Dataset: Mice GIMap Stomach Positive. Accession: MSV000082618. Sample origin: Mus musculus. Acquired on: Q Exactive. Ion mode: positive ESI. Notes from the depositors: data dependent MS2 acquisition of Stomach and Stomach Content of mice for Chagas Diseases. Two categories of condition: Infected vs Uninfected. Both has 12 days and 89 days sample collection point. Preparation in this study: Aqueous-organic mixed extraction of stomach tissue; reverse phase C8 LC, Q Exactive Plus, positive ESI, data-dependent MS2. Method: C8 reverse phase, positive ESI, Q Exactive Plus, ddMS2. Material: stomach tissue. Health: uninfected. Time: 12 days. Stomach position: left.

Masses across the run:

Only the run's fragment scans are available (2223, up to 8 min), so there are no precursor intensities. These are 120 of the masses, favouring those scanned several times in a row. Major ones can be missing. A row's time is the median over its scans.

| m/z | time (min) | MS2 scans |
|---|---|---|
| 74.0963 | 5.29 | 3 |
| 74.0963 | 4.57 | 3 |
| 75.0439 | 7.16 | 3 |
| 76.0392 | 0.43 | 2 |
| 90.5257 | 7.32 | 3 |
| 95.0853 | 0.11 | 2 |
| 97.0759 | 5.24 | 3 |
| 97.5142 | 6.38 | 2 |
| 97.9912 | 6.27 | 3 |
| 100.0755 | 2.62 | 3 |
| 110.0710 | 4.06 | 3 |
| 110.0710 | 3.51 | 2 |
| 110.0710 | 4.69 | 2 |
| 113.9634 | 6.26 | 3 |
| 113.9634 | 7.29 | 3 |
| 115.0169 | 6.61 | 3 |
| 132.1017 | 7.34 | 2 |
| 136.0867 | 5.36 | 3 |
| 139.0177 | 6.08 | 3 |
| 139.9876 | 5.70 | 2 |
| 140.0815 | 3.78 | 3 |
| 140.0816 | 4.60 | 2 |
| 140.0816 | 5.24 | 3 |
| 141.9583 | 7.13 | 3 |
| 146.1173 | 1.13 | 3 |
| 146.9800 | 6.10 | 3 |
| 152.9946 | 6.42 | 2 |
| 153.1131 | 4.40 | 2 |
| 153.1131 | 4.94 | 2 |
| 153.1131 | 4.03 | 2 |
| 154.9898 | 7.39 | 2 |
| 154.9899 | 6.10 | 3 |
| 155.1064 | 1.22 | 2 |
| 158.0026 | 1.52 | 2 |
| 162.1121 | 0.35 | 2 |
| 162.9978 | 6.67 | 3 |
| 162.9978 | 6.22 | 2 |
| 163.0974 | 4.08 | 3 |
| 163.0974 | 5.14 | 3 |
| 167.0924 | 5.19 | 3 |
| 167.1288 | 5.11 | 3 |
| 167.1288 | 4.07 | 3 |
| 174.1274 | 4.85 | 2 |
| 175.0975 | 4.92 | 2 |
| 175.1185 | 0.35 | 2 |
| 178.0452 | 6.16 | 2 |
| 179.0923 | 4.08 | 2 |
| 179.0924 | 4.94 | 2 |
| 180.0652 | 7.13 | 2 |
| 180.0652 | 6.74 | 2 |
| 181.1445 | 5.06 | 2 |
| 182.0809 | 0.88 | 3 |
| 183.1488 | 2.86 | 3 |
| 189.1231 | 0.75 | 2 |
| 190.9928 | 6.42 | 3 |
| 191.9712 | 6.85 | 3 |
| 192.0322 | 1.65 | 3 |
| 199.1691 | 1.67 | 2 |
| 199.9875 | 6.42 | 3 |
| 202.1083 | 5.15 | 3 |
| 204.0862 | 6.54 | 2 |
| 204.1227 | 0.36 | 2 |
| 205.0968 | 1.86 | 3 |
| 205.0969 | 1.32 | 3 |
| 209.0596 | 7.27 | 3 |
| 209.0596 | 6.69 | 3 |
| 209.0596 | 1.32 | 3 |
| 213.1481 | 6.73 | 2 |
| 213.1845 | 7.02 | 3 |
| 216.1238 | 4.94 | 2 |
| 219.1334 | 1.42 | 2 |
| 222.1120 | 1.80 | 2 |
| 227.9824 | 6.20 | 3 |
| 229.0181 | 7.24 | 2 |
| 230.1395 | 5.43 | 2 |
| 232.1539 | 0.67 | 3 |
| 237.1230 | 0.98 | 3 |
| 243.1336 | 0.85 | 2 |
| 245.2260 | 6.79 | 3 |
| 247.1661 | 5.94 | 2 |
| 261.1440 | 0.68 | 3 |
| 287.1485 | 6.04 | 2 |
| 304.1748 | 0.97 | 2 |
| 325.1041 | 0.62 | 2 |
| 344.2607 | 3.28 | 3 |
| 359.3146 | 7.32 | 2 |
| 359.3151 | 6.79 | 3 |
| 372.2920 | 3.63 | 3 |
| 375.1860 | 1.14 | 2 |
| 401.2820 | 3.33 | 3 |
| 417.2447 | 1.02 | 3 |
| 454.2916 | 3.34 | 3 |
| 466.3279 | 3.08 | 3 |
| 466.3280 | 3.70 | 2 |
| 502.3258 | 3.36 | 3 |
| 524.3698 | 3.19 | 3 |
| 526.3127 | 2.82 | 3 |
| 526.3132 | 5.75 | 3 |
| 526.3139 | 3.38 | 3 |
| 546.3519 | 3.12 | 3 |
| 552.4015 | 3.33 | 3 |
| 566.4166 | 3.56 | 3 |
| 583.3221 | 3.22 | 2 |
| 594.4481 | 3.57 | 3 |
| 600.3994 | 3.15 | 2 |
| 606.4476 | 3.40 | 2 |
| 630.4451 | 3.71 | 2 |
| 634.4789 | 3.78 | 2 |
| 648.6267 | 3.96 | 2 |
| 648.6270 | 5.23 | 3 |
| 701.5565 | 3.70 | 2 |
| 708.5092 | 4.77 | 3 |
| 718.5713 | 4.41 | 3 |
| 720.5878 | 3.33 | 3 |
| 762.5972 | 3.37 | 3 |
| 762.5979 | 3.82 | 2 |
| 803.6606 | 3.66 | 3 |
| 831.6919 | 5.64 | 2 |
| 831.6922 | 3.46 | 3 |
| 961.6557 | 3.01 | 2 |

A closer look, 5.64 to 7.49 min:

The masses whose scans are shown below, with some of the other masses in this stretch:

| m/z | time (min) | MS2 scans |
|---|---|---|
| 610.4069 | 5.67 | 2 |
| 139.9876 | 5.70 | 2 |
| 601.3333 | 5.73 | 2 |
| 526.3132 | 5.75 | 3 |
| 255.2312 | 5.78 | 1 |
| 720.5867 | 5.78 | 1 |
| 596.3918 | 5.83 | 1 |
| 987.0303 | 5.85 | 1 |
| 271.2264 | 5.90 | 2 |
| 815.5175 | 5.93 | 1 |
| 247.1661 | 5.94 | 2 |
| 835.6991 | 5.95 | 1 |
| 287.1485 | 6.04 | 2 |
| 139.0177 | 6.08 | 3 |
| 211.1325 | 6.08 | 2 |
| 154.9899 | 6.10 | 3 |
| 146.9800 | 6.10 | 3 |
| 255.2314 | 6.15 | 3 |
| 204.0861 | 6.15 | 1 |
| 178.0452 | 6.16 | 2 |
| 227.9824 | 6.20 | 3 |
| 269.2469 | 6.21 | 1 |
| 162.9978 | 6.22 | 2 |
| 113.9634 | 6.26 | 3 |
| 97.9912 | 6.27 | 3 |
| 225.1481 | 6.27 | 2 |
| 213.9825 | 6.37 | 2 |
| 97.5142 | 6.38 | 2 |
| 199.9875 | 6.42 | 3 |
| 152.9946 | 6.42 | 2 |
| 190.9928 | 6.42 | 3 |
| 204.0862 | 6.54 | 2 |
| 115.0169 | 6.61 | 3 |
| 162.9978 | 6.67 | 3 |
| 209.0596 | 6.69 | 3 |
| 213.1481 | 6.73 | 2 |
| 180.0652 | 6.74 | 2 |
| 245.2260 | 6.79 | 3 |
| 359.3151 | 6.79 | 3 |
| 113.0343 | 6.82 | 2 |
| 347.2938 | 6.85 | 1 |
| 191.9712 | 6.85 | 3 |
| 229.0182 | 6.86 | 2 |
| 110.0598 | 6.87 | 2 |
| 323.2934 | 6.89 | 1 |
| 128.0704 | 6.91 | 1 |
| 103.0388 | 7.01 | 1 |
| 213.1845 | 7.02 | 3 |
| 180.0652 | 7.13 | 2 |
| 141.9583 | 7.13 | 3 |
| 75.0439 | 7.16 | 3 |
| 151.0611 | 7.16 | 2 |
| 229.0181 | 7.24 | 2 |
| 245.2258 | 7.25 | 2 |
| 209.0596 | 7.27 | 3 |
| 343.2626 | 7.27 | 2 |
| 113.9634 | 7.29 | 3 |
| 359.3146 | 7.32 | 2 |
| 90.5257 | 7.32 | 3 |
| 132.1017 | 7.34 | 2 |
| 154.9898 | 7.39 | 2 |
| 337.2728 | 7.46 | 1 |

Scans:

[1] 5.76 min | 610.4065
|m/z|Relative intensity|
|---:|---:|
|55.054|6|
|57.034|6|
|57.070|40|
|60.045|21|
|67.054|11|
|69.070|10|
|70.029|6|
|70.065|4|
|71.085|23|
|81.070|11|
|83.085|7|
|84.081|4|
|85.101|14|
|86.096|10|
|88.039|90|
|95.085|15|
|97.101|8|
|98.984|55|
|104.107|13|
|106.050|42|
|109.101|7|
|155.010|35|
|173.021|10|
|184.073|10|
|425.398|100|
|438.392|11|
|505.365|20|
[M+H]+ of LPS 24:0, C30H60NO9P.
Assigned peaks: m/z 55.054 C4H7+; m/z 57.034 C3H5O+; m/z 57.070 C4H9+; m/z 60.045 C2H6NO+; m/z 67.054 C5H7+; m/z 69.070 C5H9+; m/z 70.029 C3H4NO+; m/z 70.065 C4H8N+; m/z 71.085 C5H11+; m/z 81.070 C6H9+; m/z 83.085 C6H11+; m/z 84.081 C5H10N+; m/z 85.101 C6H13+; m/z 86.096 C5H12N+; m/z 88.039 C3H6NO2+; m/z 95.085 C7H11+; m/z 97.101 C7H13+; m/z 98.984 H4O4P+; m/z 104.107 C5H14NO+; m/z 106.050 C3H8NO3+; m/z 109.101 C8H13+; m/z 155.010 C3H8O5P+; m/z 173.021 C3H10O6P+; m/z 184.073 C5H15NO4P+; m/z 425.398 C27H53O3+ (C3H8NO6P lost); m/z 438.392 C27H52NO3+ (C3H9O6P lost); m/z 505.365 C27H54O6P+ (C3H7NO3 lost)

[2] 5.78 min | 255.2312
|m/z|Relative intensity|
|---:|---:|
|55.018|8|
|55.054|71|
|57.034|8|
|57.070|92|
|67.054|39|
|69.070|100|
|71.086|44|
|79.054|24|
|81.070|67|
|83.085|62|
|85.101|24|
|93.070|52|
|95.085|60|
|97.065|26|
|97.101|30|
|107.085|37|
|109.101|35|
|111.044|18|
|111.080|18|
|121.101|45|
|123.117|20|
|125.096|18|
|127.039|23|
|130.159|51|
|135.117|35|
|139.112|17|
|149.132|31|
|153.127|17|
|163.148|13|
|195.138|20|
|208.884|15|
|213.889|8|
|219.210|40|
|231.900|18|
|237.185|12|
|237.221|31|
Ion formula C16H31O2+; adduct and structure open.
Assigned peaks: m/z 55.018 C3H3O+; m/z 55.054 C4H7+; m/z 57.034 C3H5O+ (C13H26O lost); m/z 57.070 C4H9+ (C12H22O2 lost); m/z 67.054 C5H7+ (C11H24O2 lost); m/z 69.070 C5H9+ (C11H22O2 lost); m/z 71.086 C5H11+ (C11H20O2 lost); m/z 79.054 C6H7+; m/z 81.070 C6H9+ (C10H22O2 lost); m/z 83.085 C6H11+ (C10H20O2 lost); m/z 85.101 C6H13+ (C10H18O2 lost); m/z 93.070 C7H9+; m/z 95.085 C7H11+ (C9H20O2 lost); m/z 97.065 C6H9O+ (C10H22O lost); m/z 97.101 C7H13+ (C9H18O2 lost); m/z 107.085 C8H11+; m/z 109.101 C8H13+ (C8H18O2 lost); m/z 111.080 C7H11O+ (C9H20O lost); m/z 121.101 C9H13+; m/z 123.117 C9H15+ (C7H16O2 lost); m/z 125.096 C8H13O+ (C8H18O lost); m/z 135.117 C10H15+; m/z 139.112 C9H15O+ (C7H16O lost); m/z 153.127 C10H17O+ (C6H14O lost); m/z 219.210 C16H27+ (2 H2O lost); m/z 237.221 C16H29O+ (H2O lost)

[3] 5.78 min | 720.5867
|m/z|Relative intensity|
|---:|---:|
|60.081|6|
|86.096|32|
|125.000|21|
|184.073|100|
ether phosphatidylcholine; PC O-32:0; C40H82NO7P; [M+H]+.
Assigned peaks: m/z 60.081 C3H10N+; m/z 86.096 C5H12N+; m/z 125.000 C2H6O4P+; m/z 184.073 C5H15NO4P+

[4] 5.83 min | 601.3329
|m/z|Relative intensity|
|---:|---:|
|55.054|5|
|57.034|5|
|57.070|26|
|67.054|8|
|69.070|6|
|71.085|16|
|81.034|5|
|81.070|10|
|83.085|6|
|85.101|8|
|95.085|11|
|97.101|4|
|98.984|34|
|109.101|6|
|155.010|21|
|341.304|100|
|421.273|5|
[M+H]+ of LPI 18:0, C27H53O12P.
Assigned peaks: m/z 55.054 C4H7+; m/z 57.034 C3H5O+; m/z 57.070 C4H9+; m/z 67.054 C5H7+; m/z 69.070 C5H9+; m/z 71.085 C5H11+; m/z 81.034 C5H5O+; m/z 81.070 C6H9+; m/z 83.085 C6H11+; m/z 85.101 C6H13+; m/z 95.085 C7H11+; m/z 97.101 C7H13+; m/z 98.984 H4O4P+; m/z 109.101 C8H13+; m/z 155.010 C3H8O5P+; m/z 341.304 C21H41O3+

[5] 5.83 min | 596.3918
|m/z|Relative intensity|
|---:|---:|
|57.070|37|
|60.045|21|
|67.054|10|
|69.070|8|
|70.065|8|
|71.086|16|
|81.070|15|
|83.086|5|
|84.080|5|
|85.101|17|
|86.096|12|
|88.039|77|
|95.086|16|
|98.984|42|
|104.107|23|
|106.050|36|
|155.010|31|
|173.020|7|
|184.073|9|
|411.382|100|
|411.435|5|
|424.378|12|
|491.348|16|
[M+H]+ of LPS 23:0, C29H58NO9P.
Assigned peaks: m/z 57.070 C4H9+; m/z 60.045 C2H6NO+; m/z 67.054 C5H7+; m/z 69.070 C5H9+; m/z 70.065 C4H8N+; m/z 71.086 C5H11+; m/z 81.070 C6H9+; m/z 83.086 C6H11+; m/z 84.080 C5H10N+; m/z 85.101 C6H13+; m/z 86.096 C5H12N+; m/z 88.039 C3H6NO2+; m/z 95.086 C7H11+; m/z 98.984 H4O4P+; m/z 104.107 C5H14NO+; m/z 106.050 C3H8NO3+; m/z 155.010 C3H8O5P+; m/z 173.020 C3H10O6P+; m/z 184.073 C5H15NO4P+; m/z 411.382 C26H51O3+ (C3H8NO6P lost); m/z 424.378 C26H50NO3+ (C3H9O6P lost); m/z 491.348 C26H52O6P+ (C3H7NO3 lost)

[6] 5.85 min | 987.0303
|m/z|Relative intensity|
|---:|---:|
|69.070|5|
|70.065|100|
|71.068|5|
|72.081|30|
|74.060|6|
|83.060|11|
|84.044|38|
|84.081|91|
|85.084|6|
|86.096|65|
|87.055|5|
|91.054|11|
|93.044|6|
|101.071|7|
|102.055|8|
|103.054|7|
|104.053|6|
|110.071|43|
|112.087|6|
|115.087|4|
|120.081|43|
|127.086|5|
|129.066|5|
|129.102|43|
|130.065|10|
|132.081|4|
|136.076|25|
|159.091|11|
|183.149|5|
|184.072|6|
Fragments with one fitting formula: 159.091 C10H11N2+, 136.076 C8H10NO+, 130.065 C9H8N+, 129.102 C6H13N2O+, 129.066 C5H9N2O2+, 120.081 C8H10N+, 112.087 C5H10N3+, 110.071 C5H8N3+, 103.054 C8H7+, 102.055 C4H8NO2+, 101.071 C4H9N2O+, 93.044 C5H5N2+, 91.054 C7H7+, 87.055 C3H7N2O+, 86.096 C5H12N+, 84.081 C5H10N+, 84.044 C4H6NO+, 83.060 C4H7N2+, 74.060 C3H8NO+, 72.081 C4H10N+, 70.065 C4H8N+. Possible markers: 136.076 (tyrosine immonium), 120.081 (phenylalanine immonium), 110.071 (histidine immonium).

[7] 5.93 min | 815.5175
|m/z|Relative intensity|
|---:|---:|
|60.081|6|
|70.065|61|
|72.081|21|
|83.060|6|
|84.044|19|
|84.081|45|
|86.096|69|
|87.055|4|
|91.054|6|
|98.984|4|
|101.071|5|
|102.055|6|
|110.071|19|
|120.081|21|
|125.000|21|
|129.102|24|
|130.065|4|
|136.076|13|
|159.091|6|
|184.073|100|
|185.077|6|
Fragments with one fitting formula: 159.091 C10H11N2+, 136.076 C8H10NO+, 129.102 C6H13N2O+, 120.081 C8H10N+, 110.071 C5H8N3+, 102.055 C4H8NO2+, 91.054 C7H7+, 86.096 C5H12N+, 84.081 C5H10N+, 84.044 C4H6NO+, 83.060 C4H7N2+, 72.081 C4H10N+, 70.065 C4H8N+, 60.081 C3H10N+. Possible markers: 120.081 (phenylalanine immonium), 110.071 (histidine immonium), 84.081 (lysine or pipecolate immonium).

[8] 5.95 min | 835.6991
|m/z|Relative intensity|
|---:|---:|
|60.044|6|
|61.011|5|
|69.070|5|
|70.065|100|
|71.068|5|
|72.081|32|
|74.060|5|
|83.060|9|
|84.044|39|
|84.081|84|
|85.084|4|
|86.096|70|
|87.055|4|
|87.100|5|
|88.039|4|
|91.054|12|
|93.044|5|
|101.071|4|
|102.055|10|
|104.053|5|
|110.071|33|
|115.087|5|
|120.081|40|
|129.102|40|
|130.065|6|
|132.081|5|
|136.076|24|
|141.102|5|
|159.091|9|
Fragments with one fitting formula: 159.091 C10H11N2+, 136.076 C8H10NO+, 130.065 C9H8N+, 129.102 C6H13N2O+, 120.081 C8H10N+, 110.071 C5H8N3+, 102.055 C4H8NO2+, 91.054 C7H7+, 86.096 C5H12N+, 84.081 C5H10N+, 84.044 C4H6NO+, 83.060 C4H7N2+, 72.081 C4H10N+, 70.065 C4H8N+, 69.070 C5H9+, 60.044 C2H6NO+. Possible markers: 136.076 (tyrosine immonium), 120.081 (phenylalanine immonium), 110.071 (histidine immonium).

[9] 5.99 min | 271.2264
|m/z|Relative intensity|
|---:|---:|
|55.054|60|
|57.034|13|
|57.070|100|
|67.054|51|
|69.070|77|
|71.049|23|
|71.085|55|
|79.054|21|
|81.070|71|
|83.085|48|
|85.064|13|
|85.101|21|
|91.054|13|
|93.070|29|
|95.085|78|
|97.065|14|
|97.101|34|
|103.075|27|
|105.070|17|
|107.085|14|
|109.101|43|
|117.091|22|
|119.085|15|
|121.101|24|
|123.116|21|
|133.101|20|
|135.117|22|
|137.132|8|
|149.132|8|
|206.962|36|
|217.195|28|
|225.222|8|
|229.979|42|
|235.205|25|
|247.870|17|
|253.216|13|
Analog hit: FA 14:1 | [M+H]+ | delta +44.0262 | +C2H4O. Ion C16H31O3+, neutral C16H30O3. The scaffold is a hypothesis.
Assigned peaks: m/z 55.054 C4H7+; m/z 57.034 C3H5O+; m/z 57.070 C4H9+; m/z 67.054 C5H7+; m/z 69.070 C5H9+; m/z 71.049 C4H7O+; m/z 71.085 C5H11+; m/z 79.054 C6H7+; m/z 81.070 C6H9+ (C10H22O3 lost); m/z 83.085 C6H11+ (C10H20O3 lost); m/z 85.064 C5H9O+ (C11H22O2 lost); m/z 85.101 C6H13+ (C10H18O3 lost); m/z 93.070 C7H9+; m/z 95.085 C7H11+ (C9H20O3 lost); m/z 97.065 C6H9O+ (C10H22O2 lost); m/z 97.101 C7H13+ (C9H18O3 lost); m/z 103.075 C5H11O2+ (C11H20O lost); m/z 105.070 C8H9+; m/z 107.085 C8H11+; m/z 109.101 C8H13+ (C8H18O3 lost); m/z 117.091 C6H13O2+ (C10H18O lost); m/z 121.101 C9H13+; m/z 123.116 C9H15+ (C7H16O3 lost); m/z 135.117 C10H15+; m/z 137.132 C10H17+ (C6H14O3 lost); m/z 149.132 C11H17+; m/z 235.205 C16H27O+ (2 H2O lost); m/z 253.216 C16H29O2+ (H2O lost)

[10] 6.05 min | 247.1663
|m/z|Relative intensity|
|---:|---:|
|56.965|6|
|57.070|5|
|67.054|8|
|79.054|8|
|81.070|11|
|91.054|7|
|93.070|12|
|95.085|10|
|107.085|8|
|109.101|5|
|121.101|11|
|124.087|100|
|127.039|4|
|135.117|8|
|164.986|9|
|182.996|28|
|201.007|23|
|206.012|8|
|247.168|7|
Ion formula C12H19N6+; adduct and structure open.
Assigned peaks: m/z 57.070 C4H9+ (C8H10N6 lost); m/z 67.054 C5H7+ (C7H12N6 lost); m/z 79.054 C6H7+ (C6H12N6 lost); m/z 81.070 C6H9+ (C6H10N6 lost); m/z 91.054 C7H7+ (C5H12N6 lost); m/z 93.070 C7H9+ (C5H10N6 lost); m/z 95.085 C7H11+ (C5H8N6 lost); m/z 107.085 C8H11+ (C4H8N6 lost); m/z 109.101 C8H13+ (C4H6N6 lost); m/z 124.087 C6H10N3+ (C6H9N3 lost); m/z 247.168 C12H19N6+ precursor

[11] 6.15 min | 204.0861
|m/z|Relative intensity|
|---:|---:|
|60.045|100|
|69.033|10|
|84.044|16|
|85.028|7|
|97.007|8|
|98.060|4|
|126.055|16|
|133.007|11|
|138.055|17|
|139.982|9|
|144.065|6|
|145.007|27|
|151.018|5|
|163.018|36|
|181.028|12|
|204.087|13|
Ion formula C8H14NO5+; adduct and structure open.
Assigned peaks: m/z 60.045 C2H6NO+ (C6H8O4 lost); m/z 69.033 C4H5O+ (C4H9NO4 lost); m/z 84.044 C4H6NO+ (C4H8O4 lost); m/z 85.028 C4H5O2+ (C4H9NO3 lost); m/z 98.060 C5H8NO+ (C3H6O4 lost); m/z 126.055 C6H8NO2+ (C2H6O3 lost); m/z 138.055 C7H8NO2+; m/z 144.065 C6H10NO3+ (C2H4O2 lost); m/z 204.087 C8H14NO5+ precursor
Possible structures (probability): N-Acetyl-glucopyranosylamine, CC(=O)NC1OC(CO)C(O)C(O)C1O as [M+H-H2O]+ (0.18); N-acetylglucosamine, CC(=O)NC1C(O)OC(CO)C(O)C1O as [M+H-H2O]+ (0.06); CC(=O)NC1C(O)C2COC(O2)C1O as [M+H]+ (0.06); not listed (0.70)

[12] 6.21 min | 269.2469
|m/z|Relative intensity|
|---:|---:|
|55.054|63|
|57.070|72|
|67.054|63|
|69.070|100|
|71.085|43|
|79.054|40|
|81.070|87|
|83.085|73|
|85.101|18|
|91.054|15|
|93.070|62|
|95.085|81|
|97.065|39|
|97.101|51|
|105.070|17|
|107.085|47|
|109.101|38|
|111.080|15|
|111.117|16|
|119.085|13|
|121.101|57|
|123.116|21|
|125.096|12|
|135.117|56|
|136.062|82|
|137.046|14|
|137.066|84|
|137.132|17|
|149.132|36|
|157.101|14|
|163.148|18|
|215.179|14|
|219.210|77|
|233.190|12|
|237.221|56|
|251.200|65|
Ion formula C17H33O2+; adduct and structure open.
Assigned peaks: m/z 55.054 C4H7+; m/z 57.070 C4H9+; m/z 67.054 C5H7+; m/z 69.070 C5H9+; m/z 71.085 C5H11+ (C12H22O2 lost); m/z 79.054 C6H7+; m/z 81.070 C6H9+ (C11H24O2 lost); m/z 83.085 C6H11+ (C11H22O2 lost); m/z 85.101 C6H13+ (C11H20O2 lost); m/z 91.054 C7H7+; m/z 93.070 C7H9+; m/z 95.085 C7H11+ (C10H22O2 lost); m/z 97.065 C6H9O+ (C11H24O lost); m/z 97.101 C7H13+ (C10H20O2 lost); m/z 105.070 C8H9+; m/z 107.085 C8H11+; m/z 109.101 C8H13+ (C9H20O2 lost); m/z 111.080 C7H11O+ (C10H22O lost); m/z 111.117 C8H15+ (C9H18O2 lost); m/z 119.085 C9H11+; m/z 121.101 C9H13+; m/z 123.116 C9H15+ (C8H18O2 lost); m/z 125.096 C8H13O+ (C9H20O lost); m/z 135.117 C10H15+; m/z 137.132 C10H17+ (C7H16O2 lost); m/z 219.210 C16H27+; m/z 237.221 C16H29O+ (CH4O lost)

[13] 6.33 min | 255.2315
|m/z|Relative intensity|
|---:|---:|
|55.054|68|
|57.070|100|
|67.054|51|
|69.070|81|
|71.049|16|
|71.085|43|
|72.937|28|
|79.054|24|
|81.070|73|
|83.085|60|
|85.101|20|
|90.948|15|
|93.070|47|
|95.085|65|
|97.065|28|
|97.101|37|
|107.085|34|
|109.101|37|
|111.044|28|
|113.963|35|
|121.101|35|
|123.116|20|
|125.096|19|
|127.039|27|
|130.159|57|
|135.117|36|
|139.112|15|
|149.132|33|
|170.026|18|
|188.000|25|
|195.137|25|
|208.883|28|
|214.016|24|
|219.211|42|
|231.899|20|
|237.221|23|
Ion formula C16H31O2+; adduct and structure open.
Assigned peaks: m/z 55.054 C4H7+; m/z 57.070 C4H9+ (C12H22O2 lost); m/z 67.054 C5H7+ (C11H24O2 lost); m/z 69.070 C5H9+ (C11H22O2 lost); m/z 71.049 C4H7O+ (C12H24O lost); m/z 71.085 C5H11+ (C11H20O2 lost); m/z 79.054 C6H7+; m/z 81.070 C6H9+ (C10H22O2 lost); m/z 83.085 C6H11+ (C10H20O2 lost); m/z 85.101 C6H13+ (C10H18O2 lost); m/z 93.070 C7H9+; m/z 95.085 C7H11+ (C9H20O2 lost); m/z 97.065 C6H9O+ (C10H22O lost); m/z 97.101 C7H13+ (C9H18O2 lost); m/z 107.085 C8H11+; m/z 109.101 C8H13+ (C8H18O2 lost); m/z 121.101 C9H13+; m/z 123.116 C9H15+ (C7H16O2 lost); m/z 125.096 C8H13O+ (C8H18O lost); m/z 135.117 C10H15+; m/z 139.112 C9H15O+ (C7H16O lost); m/z 219.211 C16H27+ (2 H2O lost); m/z 237.221 C16H29O+ (H2O lost)

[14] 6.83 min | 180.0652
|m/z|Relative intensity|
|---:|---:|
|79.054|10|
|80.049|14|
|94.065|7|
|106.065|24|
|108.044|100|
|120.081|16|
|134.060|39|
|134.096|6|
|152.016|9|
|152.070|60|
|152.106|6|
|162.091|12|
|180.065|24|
Ion formula C9H10NO3+; adduct and structure open.
Assigned peaks: m/z 79.054 C6H7+ (C3H3NO3 lost); m/z 80.049 C5H6N+ (C4H4O3 lost); m/z 94.065 C6H8N+ (C3H2O3 lost); m/z 106.065 C7H8N+ (C2H2O3 lost); m/z 108.044 C6H6NO+ (C3H4O2 lost); m/z 134.060 C8H8NO+ (CH2O2 lost); m/z 152.070 C8H10NO2+ (CO lost); m/z 180.065 C9H10NO3+ precursor
Possible structures (probability): alapyridaine, CC(C(=O)[O-])[n+]1cc(O)ccc1CO as [M+H-H2O]+ (0.04); 2-[2-formyl-5-(hydroxymethyl)pyrrol-1-yl]propanoic acid, CC(C(=O)O)n1c(C=O)ccc1CO as [M+H-H2O]+ (in silico) (0.04); CC1C(=O)OCc2ccc(C=O)n21 as [M+H]+ (0.03); not listed (0.89)

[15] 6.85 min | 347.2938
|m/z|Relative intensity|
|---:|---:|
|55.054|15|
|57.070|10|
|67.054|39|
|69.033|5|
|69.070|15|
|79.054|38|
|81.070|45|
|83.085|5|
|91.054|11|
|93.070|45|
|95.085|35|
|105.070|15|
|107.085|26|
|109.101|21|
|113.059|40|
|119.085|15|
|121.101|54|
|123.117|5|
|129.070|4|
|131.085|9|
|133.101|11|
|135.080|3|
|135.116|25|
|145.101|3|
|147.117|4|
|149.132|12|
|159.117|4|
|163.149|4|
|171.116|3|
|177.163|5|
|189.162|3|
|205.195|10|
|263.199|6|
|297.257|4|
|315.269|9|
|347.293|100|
Ion formula C23H39O2+; adduct and structure open.
Assigned peaks: m/z 55.054 C4H7+; m/z 57.070 C4H9+; m/z 67.054 C5H7+; m/z 69.033 C4H5O+; m/z 69.070 C5H9+; m/z 79.054 C6H7+; m/z 81.070 C6H9+; m/z 83.085 C6H11+; m/z 91.054 C7H7+; m/z 93.070 C7H9+; m/z 95.085 C7H11+; m/z 105.070 C8H9+; m/z 107.085 C8H11+; m/z 109.101 C8H13+; m/z 113.059 C6H9O2+; m/z 119.085 C9H11+; m/z 121.101 C9H13+; m/z 123.117 C9H15+; m/z 129.070 C10H9+; m/z 131.085 C10H11+; m/z 133.101 C10H13+; m/z 135.080 C9H11O+; m/z 135.116 C10H15+; m/z 145.101 C11H13+; m/z 147.117 C11H15+; m/z 149.132 C11H17+ (C12H22O2 lost); m/z 159.117 C12H15+ (C11H24O2 lost); m/z 163.149 C12H19+ (C11H20O2 lost); m/z 171.116 C13H15+; m/z 177.163 C13H21+ (C10H18O2 lost); m/z 205.195 C15H25+ (C8H14O2 lost); m/z 297.257 C22H33+; m/z 347.293 C23H39O2+ precursor

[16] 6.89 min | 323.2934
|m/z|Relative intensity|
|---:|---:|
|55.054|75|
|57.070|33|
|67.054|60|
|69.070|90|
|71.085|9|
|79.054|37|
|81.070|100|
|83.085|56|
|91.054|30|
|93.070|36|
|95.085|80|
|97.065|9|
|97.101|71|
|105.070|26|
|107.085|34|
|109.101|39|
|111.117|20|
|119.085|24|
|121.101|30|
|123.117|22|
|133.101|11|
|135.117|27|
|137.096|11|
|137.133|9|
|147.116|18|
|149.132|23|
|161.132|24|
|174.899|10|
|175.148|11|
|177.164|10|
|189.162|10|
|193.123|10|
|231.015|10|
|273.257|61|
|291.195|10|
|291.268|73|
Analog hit: FA 18:1;O methyl ester | [M+H-H2O]+ | delta +28.0313 | +C2H4. Ion formula C21H39O2+. Probably C2H4 more (chain two carbons longer, or two methyls); the site is not known. The link is tentative.
Assigned peaks: m/z 55.054 C4H7+; m/z 57.070 C4H9+; m/z 67.054 C5H7+; m/z 69.070 C5H9+; m/z 71.085 C5H11+; m/z 79.054 C6H7+; m/z 81.070 C6H9+; m/z 83.085 C6H11+; m/z 91.054 C7H7+; m/z 93.070 C7H9+; m/z 95.085 C7H11+; m/z 97.065 C6H9O+; m/z 97.101 C7H13+; m/z 105.070 C8H9+; m/z 107.085 C8H11+; m/z 109.101 C8H13+; m/z 111.117 C8H15+; m/z 119.085 C9H11+; m/z 121.101 C9H13+; m/z 123.117 C9H15+; m/z 133.101 C10H13+; m/z 135.117 C10H15+ (C11H24O2 lost); m/z 137.096 C9H13O+ (C12H26O lost); m/z 137.133 C10H17+ (C11H22O2 lost); m/z 147.116 C11H15+; m/z 149.132 C11H17+ (C10H22O2 lost); m/z 161.132 C12H17+; m/z 175.148 C13H19+; m/z 177.164 C13H21+ (C8H18O2 lost); m/z 273.257 C20H33+; m/z 291.268 C20H35O+ (CH4O lost)

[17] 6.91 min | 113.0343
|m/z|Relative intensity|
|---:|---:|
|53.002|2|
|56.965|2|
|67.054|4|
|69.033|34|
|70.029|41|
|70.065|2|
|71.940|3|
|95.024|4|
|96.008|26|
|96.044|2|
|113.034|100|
Ion formula C4H5N2O2+; adduct and structure open.
Assigned peaks: m/z 53.002 C3HO+ (CH4N2O lost); m/z 70.029 C3H4NO+ (HNCO lost); m/z 95.024 C4H3N2O+ (H2O lost); m/z 96.008 C4H2NO2+ (NH3 lost); m/z 113.034 C4H5N2O2+ precursor

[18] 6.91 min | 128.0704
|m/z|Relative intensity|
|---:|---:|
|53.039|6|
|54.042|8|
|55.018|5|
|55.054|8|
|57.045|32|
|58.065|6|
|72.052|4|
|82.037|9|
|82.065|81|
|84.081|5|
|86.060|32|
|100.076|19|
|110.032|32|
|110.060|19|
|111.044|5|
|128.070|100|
Ion formula C6H10NO2+; adduct and structure open.
Assigned peaks: m/z 53.039 C4H5+ (C2H5NO2 lost); m/z 55.018 C3H3O+ (C3H7NO lost); m/z 55.054 C4H7+ (C2H3NO2 lost); m/z 58.065 C3H8N+ (C3H2O2 lost); m/z 82.065 C5H8N+ (CH2O2 lost); m/z 84.081 C5H10N+ (CO2 lost); m/z 86.060 C4H8NO+ (C2H2O lost); m/z 100.076 C5H10NO+ (CO lost); m/z 110.060 C6H8NO+ (H2O lost); m/z 111.044 C6H7O2+ (NH3 lost); m/z 128.070 C6H10NO2+ precursor

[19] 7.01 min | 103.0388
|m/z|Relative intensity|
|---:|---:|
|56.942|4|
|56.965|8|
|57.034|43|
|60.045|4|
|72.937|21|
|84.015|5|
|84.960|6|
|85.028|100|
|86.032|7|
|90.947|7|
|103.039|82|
Likely formula C4H6O3 ([M+H]+, ion C4H7O3+).
Assigned peaks: m/z 57.034 C3H5O+ (CH2O2 lost); m/z 85.028 C4H5O2+ (H2O lost); m/z 103.039 C4H7O3+ precursor
Possible structures for C4H6O3 [M+H]+ (probability): Acetoacetic acid, CC(=O)CC(=O)O (0.06); O=C1CC(O)CO1 (0.06); 3,4-dihydroxybut-3-en-2-one, CC(=O)C(O)=CO (0.05); not listed (0.83)

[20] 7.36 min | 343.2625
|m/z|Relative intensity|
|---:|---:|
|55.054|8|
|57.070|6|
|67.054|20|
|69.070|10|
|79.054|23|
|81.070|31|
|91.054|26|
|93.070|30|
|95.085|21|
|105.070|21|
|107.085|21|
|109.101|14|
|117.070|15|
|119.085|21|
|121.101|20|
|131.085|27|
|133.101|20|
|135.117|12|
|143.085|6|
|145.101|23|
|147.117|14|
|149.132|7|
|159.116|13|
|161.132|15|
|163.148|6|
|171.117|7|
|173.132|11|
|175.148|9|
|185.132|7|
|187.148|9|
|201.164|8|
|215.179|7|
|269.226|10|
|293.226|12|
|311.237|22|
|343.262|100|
Ion formula C23H35O2+; adduct and structure open.
Assigned peaks: m/z 55.054 C4H7+; m/z 57.070 C4H9+; m/z 67.054 C5H7+; m/z 69.070 C5H9+; m/z 79.054 C6H7+; m/z 81.070 C6H9+; m/z 91.054 C7H7+; m/z 93.070 C7H9+; m/z 95.085 C7H11+; m/z 105.070 C8H9+; m/z 107.085 C8H11+; m/z 109.101 C8H13+; m/z 117.070 C9H9+; m/z 119.085 C9H11+; m/z 121.101 C9H13+; m/z 131.085 C10H11+; m/z 133.101 C10H13+; m/z 135.117 C10H15+; m/z 143.085 C11H11+; m/z 145.101 C11H13+ (C12H22O2 lost); m/z 147.117 C11H15+ (C12H20O2 lost); m/z 149.132 C11H17+ (C12H18O2 lost); m/z 159.116 C12H15+ (C11H20O2 lost); m/z 161.132 C12H17+ (C11H18O2 lost); m/z 163.148 C12H19+ (C11H16O2 lost); m/z 171.117 C13H15+ (C10H20O2 lost); m/z 173.132 C13H17+ (C10H18O2 lost); m/z 175.148 C13H19+ (C10H16O2 lost); m/z 185.132 C14H17+ (C9H18O2 lost); m/z 187.148 C14H19+ (C9H16O2 lost); m/z 201.164 C15H21+ (C8H14O2 lost); m/z 215.179 C16H23+ (C7H12O2 lost); m/z 269.226 C20H29+ (C3H6O2 lost); m/z 293.226 C22H29+; m/z 311.237 C22H31O+ (CH4O lost); m/z 343.262 C23H35O2+ precursor

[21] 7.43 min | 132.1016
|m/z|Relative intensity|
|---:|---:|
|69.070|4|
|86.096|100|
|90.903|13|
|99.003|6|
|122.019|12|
Likely formula C6H13NO2 ([M+H]+, ion C6H14NO2+).
Assigned peaks: m/z 69.070 C5H9+ (CH5NO2 lost); m/z 86.096 C5H12N+ (CH2O2 lost)
Possible structures for C6H13NO2 [M+H]+ (probability): Leucine, CC(C)CC(N)C(=O)O (0.30); Isoleucine, CCC(C)C(N)C(=O)O (0.13); Norleucine, CCCCC(N)C(=O)O (0.03); not listed (0.54)

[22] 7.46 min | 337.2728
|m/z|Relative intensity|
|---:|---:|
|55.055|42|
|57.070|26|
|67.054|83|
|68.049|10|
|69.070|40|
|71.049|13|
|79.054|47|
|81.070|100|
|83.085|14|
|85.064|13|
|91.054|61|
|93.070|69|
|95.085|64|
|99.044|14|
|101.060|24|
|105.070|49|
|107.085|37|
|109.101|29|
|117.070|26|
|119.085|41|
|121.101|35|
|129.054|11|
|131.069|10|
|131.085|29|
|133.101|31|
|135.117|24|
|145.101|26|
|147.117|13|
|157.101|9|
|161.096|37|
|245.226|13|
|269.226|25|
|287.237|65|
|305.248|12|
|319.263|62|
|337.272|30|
Ion formula C21H37O3+; adduct and structure open.
Assigned peaks: m/z 55.055 C4H7+; m/z 57.070 C4H9+; m/z 67.054 C5H7+; m/z 69.070 C5H9+; m/z 71.049 C4H7O+; m/z 79.054 C6H7+; m/z 81.070 C6H9+; m/z 83.085 C6H11+; m/z 85.064 C5H9O+; m/z 91.054 C7H7+; m/z 93.070 C7H9+; m/z 95.085 C7H11+; m/z 99.044 C5H7O2+; m/z 101.060 C5H9O2+; m/z 105.070 C8H9+; m/z 107.085 C8H11+; m/z 109.101 C8H13+; m/z 117.070 C9H9+; m/z 119.085 C9H11+; m/z 121.101 C9H13+; m/z 129.054 C6H9O3+; m/z 131.069 C6H11O3+; m/z 131.085 C10H11+; m/z 133.101 C10H13+; m/z 135.117 C10H15+; m/z 145.101 C11H13+; m/z 147.117 C11H15+ (C10H22O3 lost); m/z 157.101 C12H13+; m/z 161.096 C11H13O+; m/z 245.226 C18H29+ (C3H8O3 lost); m/z 269.226 C20H29+; m/z 287.237 C20H31O+; m/z 305.248 C20H33O2+ (CH4O lost); m/z 319.263 C21H35O2+ (H2O lost); m/z 337.272 C21H37O3+ precursor

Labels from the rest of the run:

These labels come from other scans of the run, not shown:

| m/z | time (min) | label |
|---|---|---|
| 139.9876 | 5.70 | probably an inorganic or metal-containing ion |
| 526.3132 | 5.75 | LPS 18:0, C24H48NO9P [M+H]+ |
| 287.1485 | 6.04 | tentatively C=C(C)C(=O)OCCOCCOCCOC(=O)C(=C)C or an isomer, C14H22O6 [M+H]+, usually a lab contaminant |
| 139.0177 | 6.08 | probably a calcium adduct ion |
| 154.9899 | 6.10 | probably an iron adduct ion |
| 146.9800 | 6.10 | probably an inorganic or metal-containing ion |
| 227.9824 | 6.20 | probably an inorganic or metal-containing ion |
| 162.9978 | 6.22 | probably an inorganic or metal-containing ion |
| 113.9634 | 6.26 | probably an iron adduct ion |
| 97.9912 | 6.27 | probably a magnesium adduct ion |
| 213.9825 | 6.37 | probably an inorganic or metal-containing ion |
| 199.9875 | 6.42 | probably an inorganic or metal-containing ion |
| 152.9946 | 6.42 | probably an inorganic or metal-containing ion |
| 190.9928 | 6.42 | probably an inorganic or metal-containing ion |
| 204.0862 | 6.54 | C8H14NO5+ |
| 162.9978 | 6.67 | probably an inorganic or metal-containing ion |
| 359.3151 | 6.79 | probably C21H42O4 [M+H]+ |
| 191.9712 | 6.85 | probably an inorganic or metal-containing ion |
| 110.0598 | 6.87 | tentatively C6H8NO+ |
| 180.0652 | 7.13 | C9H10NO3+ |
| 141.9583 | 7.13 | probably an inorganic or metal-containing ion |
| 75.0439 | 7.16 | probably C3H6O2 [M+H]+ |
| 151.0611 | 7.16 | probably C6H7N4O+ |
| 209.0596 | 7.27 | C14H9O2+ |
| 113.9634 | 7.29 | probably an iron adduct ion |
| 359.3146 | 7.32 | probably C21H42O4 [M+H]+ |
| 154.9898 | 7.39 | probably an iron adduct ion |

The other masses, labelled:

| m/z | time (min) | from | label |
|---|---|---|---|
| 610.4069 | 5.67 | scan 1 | LPS 24:0, C30H60NO9P [M+H]+ |
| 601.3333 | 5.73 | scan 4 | LPI 18:0, C27H53O12P [M+H]+ |
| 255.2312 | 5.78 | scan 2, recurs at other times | C16H31O2+ (perhaps background, or a peak's tail) |
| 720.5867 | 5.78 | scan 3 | PC O-32:0, C40H82NO7P [M+H]+ |
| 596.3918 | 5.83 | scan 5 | LPS 23:0, C29H58NO9P [M+H]+ |
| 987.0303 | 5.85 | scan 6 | not assigned |
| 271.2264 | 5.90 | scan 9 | probably C16H30O3 [M+H]+ |
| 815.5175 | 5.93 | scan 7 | not assigned |
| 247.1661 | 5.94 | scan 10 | C12H19N6+ |
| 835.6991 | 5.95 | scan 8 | not assigned |
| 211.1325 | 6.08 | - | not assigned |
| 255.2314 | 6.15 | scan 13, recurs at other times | C16H31O2+ (perhaps background, or a peak's tail) |
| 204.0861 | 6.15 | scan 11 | C8H14NO5+ |
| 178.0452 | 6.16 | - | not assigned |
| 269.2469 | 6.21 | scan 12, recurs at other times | C17H33O2+ (perhaps background, or a peak's tail) |
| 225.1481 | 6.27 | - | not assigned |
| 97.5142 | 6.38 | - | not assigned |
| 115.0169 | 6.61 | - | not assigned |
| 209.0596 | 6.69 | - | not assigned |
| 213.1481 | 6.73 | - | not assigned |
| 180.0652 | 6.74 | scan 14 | C9H10NO3+ |
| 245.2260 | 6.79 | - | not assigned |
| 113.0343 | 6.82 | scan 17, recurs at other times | C4H5N2O2+ (perhaps background, or a peak's tail) |
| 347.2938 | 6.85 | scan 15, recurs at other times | C23H39O2+ (perhaps background, or a peak's tail) |
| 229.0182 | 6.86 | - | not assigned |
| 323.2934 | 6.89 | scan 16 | C21H39O2+ |
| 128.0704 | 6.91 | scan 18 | C6H10NO2+ |
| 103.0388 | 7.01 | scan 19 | probably C4H6O3 [M+H]+ |
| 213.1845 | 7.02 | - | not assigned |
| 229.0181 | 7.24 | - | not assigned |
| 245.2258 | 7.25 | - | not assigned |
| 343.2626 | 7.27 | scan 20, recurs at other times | C23H35O2+ (perhaps background, or a peak's tail) |
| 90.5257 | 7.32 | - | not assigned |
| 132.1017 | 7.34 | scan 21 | probably C6H13NO2 [M+H]+ |
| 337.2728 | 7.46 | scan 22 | C21H37O3+ |